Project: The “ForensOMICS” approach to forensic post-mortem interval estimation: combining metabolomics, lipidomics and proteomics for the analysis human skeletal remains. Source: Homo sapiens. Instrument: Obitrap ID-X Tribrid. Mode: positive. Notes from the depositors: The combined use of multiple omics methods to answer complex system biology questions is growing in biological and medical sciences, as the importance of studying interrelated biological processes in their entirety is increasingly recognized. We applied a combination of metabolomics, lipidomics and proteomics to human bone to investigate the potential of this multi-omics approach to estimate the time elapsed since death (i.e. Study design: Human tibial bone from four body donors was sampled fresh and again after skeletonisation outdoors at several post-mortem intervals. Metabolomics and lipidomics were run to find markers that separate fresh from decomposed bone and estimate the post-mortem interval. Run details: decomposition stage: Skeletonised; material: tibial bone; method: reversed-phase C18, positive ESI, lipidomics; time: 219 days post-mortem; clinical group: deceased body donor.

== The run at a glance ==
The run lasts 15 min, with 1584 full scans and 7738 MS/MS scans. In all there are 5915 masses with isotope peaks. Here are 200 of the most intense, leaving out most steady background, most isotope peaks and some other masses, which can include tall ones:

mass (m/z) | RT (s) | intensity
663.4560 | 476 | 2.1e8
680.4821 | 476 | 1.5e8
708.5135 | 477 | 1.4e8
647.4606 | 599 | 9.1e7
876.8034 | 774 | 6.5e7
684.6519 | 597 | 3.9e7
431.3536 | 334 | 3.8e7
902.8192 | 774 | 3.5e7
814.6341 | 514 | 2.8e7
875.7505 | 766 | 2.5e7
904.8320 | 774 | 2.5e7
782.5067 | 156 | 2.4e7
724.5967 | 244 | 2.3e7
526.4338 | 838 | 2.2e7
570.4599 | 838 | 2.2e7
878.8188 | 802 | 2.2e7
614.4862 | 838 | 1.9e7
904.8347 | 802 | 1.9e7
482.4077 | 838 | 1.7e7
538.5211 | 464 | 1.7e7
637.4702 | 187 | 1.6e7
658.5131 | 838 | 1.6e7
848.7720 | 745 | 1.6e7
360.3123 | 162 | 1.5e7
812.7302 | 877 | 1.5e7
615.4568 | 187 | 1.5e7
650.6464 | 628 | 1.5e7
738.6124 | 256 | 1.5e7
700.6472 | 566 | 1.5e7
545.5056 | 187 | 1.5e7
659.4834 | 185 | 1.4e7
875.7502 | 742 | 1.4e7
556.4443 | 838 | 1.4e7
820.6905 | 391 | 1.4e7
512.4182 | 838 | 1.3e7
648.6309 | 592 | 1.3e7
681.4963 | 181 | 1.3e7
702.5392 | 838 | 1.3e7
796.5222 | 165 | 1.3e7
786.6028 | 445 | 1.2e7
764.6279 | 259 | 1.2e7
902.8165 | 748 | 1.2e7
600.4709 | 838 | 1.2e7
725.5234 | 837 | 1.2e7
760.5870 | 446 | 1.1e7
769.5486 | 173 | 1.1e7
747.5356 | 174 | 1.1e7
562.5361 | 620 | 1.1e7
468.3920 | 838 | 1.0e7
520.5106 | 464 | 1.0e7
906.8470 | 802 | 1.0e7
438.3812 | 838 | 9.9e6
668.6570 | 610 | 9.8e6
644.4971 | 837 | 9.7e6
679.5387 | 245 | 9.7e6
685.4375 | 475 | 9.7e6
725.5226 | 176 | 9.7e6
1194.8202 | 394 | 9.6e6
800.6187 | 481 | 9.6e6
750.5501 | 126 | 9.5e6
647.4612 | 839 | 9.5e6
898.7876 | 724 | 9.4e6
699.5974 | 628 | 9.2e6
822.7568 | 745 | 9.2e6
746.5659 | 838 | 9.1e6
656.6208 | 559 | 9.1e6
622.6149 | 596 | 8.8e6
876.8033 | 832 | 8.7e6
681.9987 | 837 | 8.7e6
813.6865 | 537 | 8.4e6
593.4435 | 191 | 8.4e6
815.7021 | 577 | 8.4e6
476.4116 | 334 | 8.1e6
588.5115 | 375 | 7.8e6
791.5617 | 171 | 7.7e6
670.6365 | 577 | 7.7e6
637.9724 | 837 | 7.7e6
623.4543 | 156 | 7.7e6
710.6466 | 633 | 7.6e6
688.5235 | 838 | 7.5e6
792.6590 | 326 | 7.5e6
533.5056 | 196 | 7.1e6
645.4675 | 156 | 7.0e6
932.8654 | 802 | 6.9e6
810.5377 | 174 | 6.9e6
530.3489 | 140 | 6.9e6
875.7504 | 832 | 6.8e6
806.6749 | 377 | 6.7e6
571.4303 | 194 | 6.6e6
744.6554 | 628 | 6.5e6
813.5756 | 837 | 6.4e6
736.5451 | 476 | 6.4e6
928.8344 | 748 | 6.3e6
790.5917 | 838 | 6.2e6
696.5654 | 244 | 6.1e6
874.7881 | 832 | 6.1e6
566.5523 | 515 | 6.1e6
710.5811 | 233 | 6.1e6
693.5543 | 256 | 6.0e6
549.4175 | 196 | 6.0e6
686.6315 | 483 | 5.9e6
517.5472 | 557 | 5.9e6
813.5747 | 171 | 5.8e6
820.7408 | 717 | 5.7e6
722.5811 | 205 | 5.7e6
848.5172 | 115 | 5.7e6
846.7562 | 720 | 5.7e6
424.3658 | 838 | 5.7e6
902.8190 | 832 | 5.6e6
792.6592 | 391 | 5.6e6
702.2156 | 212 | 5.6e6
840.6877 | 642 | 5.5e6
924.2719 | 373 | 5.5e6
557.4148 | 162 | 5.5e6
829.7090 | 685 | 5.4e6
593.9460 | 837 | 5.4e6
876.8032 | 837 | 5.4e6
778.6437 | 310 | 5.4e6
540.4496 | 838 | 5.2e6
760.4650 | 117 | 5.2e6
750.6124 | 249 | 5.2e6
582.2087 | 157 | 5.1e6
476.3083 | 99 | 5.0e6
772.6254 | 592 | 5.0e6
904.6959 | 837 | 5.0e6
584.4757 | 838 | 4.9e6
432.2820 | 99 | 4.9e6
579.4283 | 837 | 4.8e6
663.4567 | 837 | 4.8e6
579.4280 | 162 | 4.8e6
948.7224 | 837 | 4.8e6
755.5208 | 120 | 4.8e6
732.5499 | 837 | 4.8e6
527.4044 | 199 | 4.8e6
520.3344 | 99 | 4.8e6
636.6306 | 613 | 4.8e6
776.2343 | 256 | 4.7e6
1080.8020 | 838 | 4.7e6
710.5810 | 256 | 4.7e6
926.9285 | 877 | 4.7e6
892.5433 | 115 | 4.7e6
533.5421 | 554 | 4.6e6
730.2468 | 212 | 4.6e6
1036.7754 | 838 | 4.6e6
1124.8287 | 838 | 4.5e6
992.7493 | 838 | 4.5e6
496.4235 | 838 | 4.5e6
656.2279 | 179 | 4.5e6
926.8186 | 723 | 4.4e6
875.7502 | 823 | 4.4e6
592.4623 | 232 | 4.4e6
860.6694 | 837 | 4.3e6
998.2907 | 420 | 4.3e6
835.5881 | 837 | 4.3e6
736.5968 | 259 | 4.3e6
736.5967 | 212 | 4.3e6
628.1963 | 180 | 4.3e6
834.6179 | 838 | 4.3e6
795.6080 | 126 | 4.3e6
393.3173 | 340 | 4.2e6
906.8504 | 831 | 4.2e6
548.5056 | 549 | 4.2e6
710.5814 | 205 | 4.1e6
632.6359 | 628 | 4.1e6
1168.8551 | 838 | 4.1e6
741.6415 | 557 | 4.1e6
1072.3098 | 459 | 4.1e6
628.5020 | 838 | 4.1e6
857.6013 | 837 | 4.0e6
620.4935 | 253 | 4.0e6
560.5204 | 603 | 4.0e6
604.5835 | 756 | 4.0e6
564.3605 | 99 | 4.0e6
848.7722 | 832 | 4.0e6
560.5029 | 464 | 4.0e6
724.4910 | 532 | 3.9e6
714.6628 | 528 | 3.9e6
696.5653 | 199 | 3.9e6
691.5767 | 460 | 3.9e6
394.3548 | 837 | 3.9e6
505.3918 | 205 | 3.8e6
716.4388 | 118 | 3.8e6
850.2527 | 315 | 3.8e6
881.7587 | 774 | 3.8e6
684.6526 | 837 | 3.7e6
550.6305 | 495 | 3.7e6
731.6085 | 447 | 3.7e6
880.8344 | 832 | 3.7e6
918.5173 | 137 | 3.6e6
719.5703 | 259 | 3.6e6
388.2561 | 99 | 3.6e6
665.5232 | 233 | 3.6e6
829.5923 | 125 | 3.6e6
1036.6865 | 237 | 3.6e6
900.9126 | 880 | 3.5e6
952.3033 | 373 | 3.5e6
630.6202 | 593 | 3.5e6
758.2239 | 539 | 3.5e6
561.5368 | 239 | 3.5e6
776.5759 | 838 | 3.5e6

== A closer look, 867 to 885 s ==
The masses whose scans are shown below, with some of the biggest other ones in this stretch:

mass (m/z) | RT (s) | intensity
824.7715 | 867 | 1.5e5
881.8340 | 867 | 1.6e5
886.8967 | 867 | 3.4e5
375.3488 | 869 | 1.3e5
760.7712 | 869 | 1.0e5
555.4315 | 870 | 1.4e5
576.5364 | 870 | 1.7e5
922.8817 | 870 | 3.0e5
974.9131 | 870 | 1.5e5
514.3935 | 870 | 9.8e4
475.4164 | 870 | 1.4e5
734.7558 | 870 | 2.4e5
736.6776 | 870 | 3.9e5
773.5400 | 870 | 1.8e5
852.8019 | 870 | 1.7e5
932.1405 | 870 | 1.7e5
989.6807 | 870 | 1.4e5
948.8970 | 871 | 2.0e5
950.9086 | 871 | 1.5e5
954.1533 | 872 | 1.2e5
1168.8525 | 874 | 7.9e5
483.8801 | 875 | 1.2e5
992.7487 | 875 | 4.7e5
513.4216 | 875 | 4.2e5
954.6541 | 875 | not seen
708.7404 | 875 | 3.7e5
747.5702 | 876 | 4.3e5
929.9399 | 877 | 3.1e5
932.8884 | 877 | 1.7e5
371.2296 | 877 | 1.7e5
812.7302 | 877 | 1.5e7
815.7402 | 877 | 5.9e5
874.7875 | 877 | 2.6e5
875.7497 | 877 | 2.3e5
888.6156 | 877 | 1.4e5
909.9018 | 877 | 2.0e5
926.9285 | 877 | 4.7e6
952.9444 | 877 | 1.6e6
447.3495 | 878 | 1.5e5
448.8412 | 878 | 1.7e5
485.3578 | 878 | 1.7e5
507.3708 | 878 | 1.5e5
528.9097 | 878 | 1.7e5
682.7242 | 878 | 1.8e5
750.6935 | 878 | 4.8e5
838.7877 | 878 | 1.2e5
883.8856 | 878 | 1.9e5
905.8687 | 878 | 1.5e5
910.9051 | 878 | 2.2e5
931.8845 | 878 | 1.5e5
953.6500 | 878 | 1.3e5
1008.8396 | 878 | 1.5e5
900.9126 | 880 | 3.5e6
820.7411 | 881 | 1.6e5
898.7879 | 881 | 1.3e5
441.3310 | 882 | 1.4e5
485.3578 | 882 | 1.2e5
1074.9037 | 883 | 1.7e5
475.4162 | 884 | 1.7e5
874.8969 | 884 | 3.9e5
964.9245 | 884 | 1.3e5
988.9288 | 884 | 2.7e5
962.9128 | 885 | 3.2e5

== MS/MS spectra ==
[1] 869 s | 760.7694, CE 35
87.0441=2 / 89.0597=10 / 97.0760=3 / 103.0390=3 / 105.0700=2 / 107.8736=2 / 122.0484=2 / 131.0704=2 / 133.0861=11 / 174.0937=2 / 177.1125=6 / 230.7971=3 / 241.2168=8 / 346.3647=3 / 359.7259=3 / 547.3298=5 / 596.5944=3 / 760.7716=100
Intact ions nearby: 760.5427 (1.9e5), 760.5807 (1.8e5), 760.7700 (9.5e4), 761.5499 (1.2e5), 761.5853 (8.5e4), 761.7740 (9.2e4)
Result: Low-mass fragments fit 131.0704 C6H11O3+, 105.0700 C8H9+, 103.0390 C4H7O3+, 97.0760 C5H9N2+, 89.0597 C4H9O2+, 87.0441 C4H7O2+. Possible markers: 89.0597 (polyethylene glycol unit). No formula scored well. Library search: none. The spectrum may be mixed.

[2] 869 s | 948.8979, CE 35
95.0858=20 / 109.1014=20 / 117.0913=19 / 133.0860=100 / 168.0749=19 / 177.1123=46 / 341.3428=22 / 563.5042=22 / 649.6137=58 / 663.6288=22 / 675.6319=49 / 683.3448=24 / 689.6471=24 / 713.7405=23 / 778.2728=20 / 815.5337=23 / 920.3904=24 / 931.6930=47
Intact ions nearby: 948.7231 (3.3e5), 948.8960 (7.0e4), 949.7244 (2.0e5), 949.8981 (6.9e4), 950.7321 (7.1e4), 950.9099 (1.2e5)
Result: Composition C60H118NO6+; not identified further. Class: Glycerolipids.
Peak assignments:
- 95.0858 C7H11+
- 109.1014 C8H13+
- 117.0913 C6H13O2+
- 341.3428 C22H45O2+
- 563.5042 C36H67O4+
- 649.6137 C42H81O4+
- 663.6288 C43H83O4+
- 689.6471 C45H85O4+

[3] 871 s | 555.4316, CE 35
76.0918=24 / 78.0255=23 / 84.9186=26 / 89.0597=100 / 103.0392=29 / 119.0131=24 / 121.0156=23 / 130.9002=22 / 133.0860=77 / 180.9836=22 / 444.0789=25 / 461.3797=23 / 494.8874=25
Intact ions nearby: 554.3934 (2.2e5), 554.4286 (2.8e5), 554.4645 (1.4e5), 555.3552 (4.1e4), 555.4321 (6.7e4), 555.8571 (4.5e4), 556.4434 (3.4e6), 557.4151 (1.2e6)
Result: Low-mass fragments fit 103.0392 C4H7O3+, 89.0597 C4H9O2+. Possible markers: 89.0597 (polyethylene glycol unit). No formula scored well. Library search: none. The spectrum may be mixed.

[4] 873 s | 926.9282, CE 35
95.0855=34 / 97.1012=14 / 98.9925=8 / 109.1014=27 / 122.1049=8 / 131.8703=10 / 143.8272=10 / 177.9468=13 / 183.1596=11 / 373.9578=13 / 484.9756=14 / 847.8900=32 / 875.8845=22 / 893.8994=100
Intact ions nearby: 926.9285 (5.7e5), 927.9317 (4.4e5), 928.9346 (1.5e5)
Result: Low-mass fragments fit 109.1014 C8H13+, 97.1012 C7H13+, 95.0855 C7H11+. No formula scored well. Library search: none.

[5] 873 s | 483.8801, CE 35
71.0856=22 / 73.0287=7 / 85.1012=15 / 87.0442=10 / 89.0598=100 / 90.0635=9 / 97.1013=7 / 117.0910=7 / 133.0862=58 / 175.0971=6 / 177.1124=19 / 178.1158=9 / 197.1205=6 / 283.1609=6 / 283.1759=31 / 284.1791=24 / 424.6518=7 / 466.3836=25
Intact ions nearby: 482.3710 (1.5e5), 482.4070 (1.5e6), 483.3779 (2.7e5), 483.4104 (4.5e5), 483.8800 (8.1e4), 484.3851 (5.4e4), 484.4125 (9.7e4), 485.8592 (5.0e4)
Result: Low-mass fragments fit 117.0910 C6H13O2+, 97.1013 C7H13+, 89.0598 C4H9O2+, 87.0442 C4H7O2+, 85.1012 C6H13+, 73.0287 C3H5O2+, 71.0856 C5H11+. Possible markers: 89.0598 (polyethylene glycol unit). No formula scored well. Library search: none. The spectrum may be mixed.

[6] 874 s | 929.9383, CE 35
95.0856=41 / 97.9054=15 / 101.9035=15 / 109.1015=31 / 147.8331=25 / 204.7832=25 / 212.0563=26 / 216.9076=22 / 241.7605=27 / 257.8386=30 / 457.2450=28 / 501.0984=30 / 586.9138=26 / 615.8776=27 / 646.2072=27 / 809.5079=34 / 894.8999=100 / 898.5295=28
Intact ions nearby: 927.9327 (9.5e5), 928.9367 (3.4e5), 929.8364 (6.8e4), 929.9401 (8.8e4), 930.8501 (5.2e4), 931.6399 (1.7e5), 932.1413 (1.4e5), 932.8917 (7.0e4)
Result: Losses from the precursor: H2O + NH3 to 894.8999. Low-mass fragments fit 109.1015 C8H13+, 95.0856 C7H11+. No formula scored well. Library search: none.

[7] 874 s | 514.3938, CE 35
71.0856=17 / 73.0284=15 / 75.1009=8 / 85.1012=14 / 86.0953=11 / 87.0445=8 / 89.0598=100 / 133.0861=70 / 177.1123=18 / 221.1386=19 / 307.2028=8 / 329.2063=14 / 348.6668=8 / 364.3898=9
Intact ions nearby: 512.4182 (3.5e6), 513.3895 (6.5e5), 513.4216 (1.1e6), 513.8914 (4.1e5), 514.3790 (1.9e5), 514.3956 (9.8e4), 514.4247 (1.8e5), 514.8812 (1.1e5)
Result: Best ion formula, uncertain: C25H56NO9+. This scan alone may not settle the call. The spectrum may be mixed.
Peak assignments:
- 71.0856 C5H11+
- 73.0284 C3H5O2+
- 85.1012 C6H13+
- 87.0445 C4H7O2+
- 89.0598 C4H9O2+
- 177.1123 C8H17O4+
- 221.1386 C10H21O5+
Possible structures for C25H52O9 [M+NH4]+ (probability):
- CCCCCCCCCOCCOCCOCCOCCOCCOCCOCCOCCO: 0.25
- none of these: 0.75

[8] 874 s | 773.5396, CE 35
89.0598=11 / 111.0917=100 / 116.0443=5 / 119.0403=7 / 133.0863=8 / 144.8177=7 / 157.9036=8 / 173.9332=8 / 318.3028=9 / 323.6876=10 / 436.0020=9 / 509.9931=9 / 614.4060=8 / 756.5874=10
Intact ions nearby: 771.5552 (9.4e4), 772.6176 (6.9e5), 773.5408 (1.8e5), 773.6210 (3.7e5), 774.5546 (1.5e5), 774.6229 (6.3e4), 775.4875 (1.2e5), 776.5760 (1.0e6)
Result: Low-mass fragments fit 111.0917 C6H11N2+, 89.0598 C4H9O2+. No formula scored well. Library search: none. The spectrum may be mixed.

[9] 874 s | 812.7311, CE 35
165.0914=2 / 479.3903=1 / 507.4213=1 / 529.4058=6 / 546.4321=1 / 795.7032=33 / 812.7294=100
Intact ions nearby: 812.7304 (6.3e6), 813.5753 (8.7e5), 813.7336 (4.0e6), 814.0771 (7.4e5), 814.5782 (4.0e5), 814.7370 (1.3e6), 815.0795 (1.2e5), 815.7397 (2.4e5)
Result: Best ion formula, uncertain: C56H94NO2+.
Peak assignments:
- 165.0914 C10H13O2+
- 529.4058 C37H53O2+
- 795.7032 C56H91O2+ loss of NH3
- 812.7294 precursor

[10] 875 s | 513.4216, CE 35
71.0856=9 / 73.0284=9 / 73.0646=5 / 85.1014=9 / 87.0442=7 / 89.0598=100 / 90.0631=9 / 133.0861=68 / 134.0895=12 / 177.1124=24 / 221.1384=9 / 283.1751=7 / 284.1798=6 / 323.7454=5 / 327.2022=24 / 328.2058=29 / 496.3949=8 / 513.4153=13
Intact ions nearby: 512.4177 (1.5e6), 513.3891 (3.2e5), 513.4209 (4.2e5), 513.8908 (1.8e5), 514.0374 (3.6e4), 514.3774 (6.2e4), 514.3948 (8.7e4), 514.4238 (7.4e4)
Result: [M+NH4]+ of C26H54O8; a weak lead is Dodecylheptaglycol, CCCCCCCCCCCCOCCOCCOCCOCCOCCOCCOCCO or something close to it. The selected precursor is its M+1 isotope peak. The spectrum may be mixed.

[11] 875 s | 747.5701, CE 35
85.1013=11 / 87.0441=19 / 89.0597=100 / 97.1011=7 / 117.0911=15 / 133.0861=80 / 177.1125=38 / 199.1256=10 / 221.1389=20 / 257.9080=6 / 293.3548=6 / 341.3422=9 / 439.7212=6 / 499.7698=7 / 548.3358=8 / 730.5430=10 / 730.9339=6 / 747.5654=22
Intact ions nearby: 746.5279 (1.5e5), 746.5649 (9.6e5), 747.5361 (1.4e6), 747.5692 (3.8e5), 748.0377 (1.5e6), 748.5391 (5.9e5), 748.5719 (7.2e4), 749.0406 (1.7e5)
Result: Low-mass fragments fit 117.0911 C6H13O2+, 97.1011 C7H13+, 89.0597 C4H9O2+, 87.0441 C4H7O2+, 85.1013 C6H13+. Possible markers: 89.0597 (polyethylene glycol unit). No formula scored well. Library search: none. The spectrum may be mixed.

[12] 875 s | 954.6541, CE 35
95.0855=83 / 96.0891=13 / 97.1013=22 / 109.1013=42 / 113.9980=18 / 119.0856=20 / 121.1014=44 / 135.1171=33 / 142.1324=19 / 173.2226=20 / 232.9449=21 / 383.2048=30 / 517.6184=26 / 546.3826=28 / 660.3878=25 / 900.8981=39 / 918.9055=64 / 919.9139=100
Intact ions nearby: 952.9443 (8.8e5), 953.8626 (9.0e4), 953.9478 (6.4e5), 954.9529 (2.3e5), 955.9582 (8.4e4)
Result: Low-mass fragments fit 135.1171 C10H15+, 121.1014 C9H13+, 119.0856 C9H11+, 109.1013 C8H13+, 97.1013 C7H13+, 95.0855 C7H11+. No formula scored well. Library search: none.

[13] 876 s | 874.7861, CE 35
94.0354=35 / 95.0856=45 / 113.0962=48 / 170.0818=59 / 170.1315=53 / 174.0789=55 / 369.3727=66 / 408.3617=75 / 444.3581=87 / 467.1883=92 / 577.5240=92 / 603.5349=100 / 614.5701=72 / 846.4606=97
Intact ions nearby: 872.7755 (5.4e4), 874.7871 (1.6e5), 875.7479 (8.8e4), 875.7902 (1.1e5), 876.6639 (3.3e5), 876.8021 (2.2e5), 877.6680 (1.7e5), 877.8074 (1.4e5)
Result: Best ion formula, uncertain: C55H104NO6+.

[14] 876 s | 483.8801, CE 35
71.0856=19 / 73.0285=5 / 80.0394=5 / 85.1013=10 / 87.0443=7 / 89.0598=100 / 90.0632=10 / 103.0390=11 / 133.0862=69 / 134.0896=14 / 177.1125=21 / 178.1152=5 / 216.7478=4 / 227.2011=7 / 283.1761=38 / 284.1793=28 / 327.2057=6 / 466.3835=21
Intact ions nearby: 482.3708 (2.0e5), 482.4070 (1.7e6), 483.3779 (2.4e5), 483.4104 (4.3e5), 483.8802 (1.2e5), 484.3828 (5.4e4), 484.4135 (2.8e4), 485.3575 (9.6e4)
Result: Low-mass fragments fit 103.0390 C4H7O3+, 89.0598 C4H9O2+, 87.0443 C4H7O2+, 85.1013 C6H13+, 71.0856 C5H11+. Possible markers: 89.0598 (polyethylene glycol unit). No formula scored well. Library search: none. The spectrum may be mixed.

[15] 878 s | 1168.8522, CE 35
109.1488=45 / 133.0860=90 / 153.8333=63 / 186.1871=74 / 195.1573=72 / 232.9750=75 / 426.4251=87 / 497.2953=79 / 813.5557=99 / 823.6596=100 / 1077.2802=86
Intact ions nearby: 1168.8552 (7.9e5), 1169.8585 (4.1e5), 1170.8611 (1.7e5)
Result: Best ion formula, uncertain: C58H122NO21+. This scan alone may not settle the call.

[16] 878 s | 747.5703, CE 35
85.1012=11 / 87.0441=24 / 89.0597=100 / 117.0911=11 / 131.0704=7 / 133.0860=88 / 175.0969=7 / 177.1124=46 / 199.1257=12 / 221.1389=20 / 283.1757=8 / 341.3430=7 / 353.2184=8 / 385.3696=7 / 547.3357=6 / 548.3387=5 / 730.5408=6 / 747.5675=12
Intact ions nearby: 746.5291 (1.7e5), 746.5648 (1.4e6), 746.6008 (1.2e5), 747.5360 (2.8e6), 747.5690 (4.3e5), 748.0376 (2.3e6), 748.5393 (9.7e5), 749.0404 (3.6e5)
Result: Low-mass fragments fit 131.0704 C6H11O3+, 117.0911 C6H13O2+, 89.0597 C4H9O2+, 87.0441 C4H7O2+, 85.1012 C6H13+. Possible markers: 89.0597 (polyethylene glycol unit). No formula scored well. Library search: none. The spectrum may be mixed.

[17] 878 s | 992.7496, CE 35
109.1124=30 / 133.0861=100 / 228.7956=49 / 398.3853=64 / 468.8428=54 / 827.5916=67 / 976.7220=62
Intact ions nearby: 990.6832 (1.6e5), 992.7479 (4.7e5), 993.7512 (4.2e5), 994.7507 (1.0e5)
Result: Composition C50H106NO17+; not identified further. This scan alone may not settle the call.

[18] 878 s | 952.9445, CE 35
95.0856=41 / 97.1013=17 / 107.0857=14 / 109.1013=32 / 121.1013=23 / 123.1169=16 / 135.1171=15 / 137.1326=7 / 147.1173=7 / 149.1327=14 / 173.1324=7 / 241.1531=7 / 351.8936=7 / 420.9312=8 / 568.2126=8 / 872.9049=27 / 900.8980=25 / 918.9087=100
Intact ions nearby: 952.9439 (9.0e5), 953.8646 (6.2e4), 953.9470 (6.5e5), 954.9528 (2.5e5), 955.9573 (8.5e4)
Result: Low-mass fragments fit 173.1324 C13H17+, 149.1327 C11H17+, 147.1173 C11H15+, 137.1326 C10H17+, 135.1171 C10H15+, 123.1169 C9H15+, 121.1013 C9H13+, 109.1013 C8H13+, 107.0857 C8H11+, 97.1013 C7H13+, 95.0856 C7H11+. No formula scored well. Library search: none.

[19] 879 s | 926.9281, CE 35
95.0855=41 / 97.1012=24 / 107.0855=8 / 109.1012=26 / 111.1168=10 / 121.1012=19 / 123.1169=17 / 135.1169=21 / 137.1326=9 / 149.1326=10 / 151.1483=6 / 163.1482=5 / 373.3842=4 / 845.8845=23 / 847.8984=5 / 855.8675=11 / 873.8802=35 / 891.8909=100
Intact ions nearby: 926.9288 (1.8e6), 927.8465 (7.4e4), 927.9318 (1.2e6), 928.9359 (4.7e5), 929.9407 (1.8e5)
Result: Best ion formula, uncertain: C62H120NO3+.
Peak assignments:
- 95.0855 C7H11+
- 97.1012 C7H13+
- 107.0855 C8H11+
- 109.1012 C8H13+
- 111.1168 C8H15+
- 121.1012 C9H13+
- 123.1169 C9H15+
- 135.1169 C10H15+
- 137.1326 C10H17+
- 149.1326 C11H17+
- 151.1483 C11H19+
- 163.1482 C12H19+
- 373.3842 C27H49+
- 845.8845 C61H113+
- 847.8984 C61H115+ loss of CH5NO3
- 855.8675 C62H111+
- 873.8802 C62H113O+ loss of 2 H2O + NH3
- 891.8909 C62H115O2+ loss of H2O + NH3

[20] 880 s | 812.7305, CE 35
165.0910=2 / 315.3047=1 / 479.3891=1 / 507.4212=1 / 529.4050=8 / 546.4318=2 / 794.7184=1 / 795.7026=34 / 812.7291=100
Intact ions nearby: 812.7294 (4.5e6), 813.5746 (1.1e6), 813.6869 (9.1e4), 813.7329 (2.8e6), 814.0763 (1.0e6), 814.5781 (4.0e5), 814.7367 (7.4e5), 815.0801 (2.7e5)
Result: Best ion formula, uncertain: C56H94NO2+.
Peak assignments:
- 165.0910 C10H13O2+
- 529.4050 C37H53O2+
- 546.4318 C37H56NO2+
- 795.7026 C56H91O2+ loss of NH3
- 812.7291 precursor

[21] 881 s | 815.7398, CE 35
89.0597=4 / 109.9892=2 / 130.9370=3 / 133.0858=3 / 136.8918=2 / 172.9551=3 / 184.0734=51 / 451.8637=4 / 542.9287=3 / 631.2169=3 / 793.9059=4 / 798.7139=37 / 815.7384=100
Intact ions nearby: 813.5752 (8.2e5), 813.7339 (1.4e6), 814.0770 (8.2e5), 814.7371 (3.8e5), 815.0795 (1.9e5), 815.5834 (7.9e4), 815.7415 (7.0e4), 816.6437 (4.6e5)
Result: Losses from the precursor: NH3 to 798.7139. Low-mass fragments fit 89.0597 C4H9O2+. No formula scored well. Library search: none. The spectrum may be mixed.

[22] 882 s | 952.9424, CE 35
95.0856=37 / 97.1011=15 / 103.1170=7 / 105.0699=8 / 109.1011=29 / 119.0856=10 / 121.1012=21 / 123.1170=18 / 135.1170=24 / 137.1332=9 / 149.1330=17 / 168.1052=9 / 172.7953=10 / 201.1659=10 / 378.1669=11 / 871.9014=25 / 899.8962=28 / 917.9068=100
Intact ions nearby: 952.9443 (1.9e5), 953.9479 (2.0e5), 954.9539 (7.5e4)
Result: Low-mass fragments fit 149.1330 C11H17+, 135.1170 C10H15+, 123.1170 C9H15+, 121.1012 C9H13+, 119.0856 C9H11+, 109.1011 C8H13+, 105.0699 C8H9+, 97.1011 C7H13+, 95.0856 C7H11+. No formula scored well. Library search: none.

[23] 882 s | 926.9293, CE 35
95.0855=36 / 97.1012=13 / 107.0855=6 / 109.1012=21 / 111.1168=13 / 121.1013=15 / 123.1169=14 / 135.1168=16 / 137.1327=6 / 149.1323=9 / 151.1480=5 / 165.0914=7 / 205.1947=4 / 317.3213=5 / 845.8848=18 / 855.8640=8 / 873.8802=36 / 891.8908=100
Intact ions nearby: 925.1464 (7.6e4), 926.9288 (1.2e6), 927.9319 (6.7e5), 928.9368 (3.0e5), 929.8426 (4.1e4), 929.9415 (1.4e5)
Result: Best ion formula, uncertain: C62H120NO3+.
Peak assignments:
- 95.0855 C7H11+
- 97.1012 C7H13+
- 107.0855 C8H11+
- 109.1012 C8H13+
- 111.1168 C8H15+
- 121.1013 C9H13+
- 123.1169 C9H15+
- 135.1168 C10H15+
- 137.1327 C10H17+
- 149.1323 C11H17+
- 151.1480 C11H19+
- 165.0914 C10H13O2+
- 205.1947 C15H25+
- 317.3213 C23H41+
- 845.8848 C61H113+
- 873.8802 C62H113O+ loss of 2 H2O + NH3
- 891.8908 C62H115O2+ loss of H2O + NH3

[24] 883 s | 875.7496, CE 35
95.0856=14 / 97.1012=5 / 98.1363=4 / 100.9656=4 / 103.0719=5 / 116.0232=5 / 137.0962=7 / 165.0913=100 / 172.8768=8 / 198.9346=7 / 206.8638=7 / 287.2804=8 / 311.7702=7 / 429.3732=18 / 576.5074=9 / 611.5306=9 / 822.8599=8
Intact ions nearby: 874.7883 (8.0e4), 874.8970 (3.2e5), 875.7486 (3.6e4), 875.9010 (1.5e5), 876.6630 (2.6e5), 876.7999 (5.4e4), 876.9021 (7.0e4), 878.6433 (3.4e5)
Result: Low-mass fragments fit 165.0913 C10H13O2+, 137.0962 C9H13O+, 95.0856 C7H11+. No formula scored well. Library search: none. The spectrum may be mixed.

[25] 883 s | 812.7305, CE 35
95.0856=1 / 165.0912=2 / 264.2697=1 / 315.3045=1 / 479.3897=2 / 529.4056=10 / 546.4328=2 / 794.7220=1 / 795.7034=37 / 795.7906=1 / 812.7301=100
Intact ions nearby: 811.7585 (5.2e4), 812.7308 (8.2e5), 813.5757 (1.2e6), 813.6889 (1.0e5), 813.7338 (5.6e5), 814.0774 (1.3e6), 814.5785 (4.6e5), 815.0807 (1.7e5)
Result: Best ion formula, uncertain: C56H94NO2+.
Peak assignments:
- 165.0912 C10H13O2+
- 479.3897 C33H51O2+
- 529.4056 C37H53O2+
- 546.4328 C37H56NO2+
- 795.7034 C56H91O2+ loss of NH3
- 812.7301 precursor

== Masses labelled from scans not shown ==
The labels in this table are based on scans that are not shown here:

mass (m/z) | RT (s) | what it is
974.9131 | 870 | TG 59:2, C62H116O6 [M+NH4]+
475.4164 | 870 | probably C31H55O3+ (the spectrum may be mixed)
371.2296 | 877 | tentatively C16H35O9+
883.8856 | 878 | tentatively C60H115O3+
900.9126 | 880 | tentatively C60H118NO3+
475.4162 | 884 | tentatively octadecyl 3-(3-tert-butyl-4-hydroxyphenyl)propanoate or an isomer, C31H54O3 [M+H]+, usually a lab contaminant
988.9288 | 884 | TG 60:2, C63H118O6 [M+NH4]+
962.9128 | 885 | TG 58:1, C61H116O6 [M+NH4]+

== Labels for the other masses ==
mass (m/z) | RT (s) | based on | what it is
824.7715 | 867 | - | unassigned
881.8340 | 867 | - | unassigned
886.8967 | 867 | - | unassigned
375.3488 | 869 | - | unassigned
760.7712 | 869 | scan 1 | unassigned
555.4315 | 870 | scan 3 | unassigned
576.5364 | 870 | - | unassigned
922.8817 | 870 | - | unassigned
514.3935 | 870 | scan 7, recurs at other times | tentatively C25H56NO9+ (the spectrum may be mixed) (perhaps background, or a peak's tail)
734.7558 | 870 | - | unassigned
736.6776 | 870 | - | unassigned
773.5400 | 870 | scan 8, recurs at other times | unassigned (perhaps background, or a peak's tail)
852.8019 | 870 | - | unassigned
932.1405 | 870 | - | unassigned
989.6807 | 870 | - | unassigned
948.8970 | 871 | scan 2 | C60H118NO6+
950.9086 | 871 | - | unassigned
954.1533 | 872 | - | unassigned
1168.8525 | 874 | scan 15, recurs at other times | tentatively C58H122NO21+ (perhaps background, or a peak's tail)
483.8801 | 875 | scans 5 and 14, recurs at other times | unassigned (perhaps background, or a peak's tail)
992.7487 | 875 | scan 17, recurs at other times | probably C50H106NO17+ (perhaps background, or a peak's tail)
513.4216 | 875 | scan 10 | perhaps an isotope peak of C26H58NO8+
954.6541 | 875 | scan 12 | unassigned
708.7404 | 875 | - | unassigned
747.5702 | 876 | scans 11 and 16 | unassigned
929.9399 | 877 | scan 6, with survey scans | probably an isotope peak of 926.9285
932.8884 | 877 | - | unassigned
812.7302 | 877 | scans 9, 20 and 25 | tentatively C56H94NO2+
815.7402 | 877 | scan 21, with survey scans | probably an isotope peak of 812.7302
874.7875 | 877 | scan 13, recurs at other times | tentatively C55H104NO6+ (perhaps background, or a peak's tail)
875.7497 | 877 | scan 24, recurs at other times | unassigned (perhaps background, or a peak's tail)
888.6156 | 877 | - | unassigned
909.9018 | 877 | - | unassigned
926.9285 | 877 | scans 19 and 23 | tentatively C62H120NO3+
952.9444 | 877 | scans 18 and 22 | unassigned
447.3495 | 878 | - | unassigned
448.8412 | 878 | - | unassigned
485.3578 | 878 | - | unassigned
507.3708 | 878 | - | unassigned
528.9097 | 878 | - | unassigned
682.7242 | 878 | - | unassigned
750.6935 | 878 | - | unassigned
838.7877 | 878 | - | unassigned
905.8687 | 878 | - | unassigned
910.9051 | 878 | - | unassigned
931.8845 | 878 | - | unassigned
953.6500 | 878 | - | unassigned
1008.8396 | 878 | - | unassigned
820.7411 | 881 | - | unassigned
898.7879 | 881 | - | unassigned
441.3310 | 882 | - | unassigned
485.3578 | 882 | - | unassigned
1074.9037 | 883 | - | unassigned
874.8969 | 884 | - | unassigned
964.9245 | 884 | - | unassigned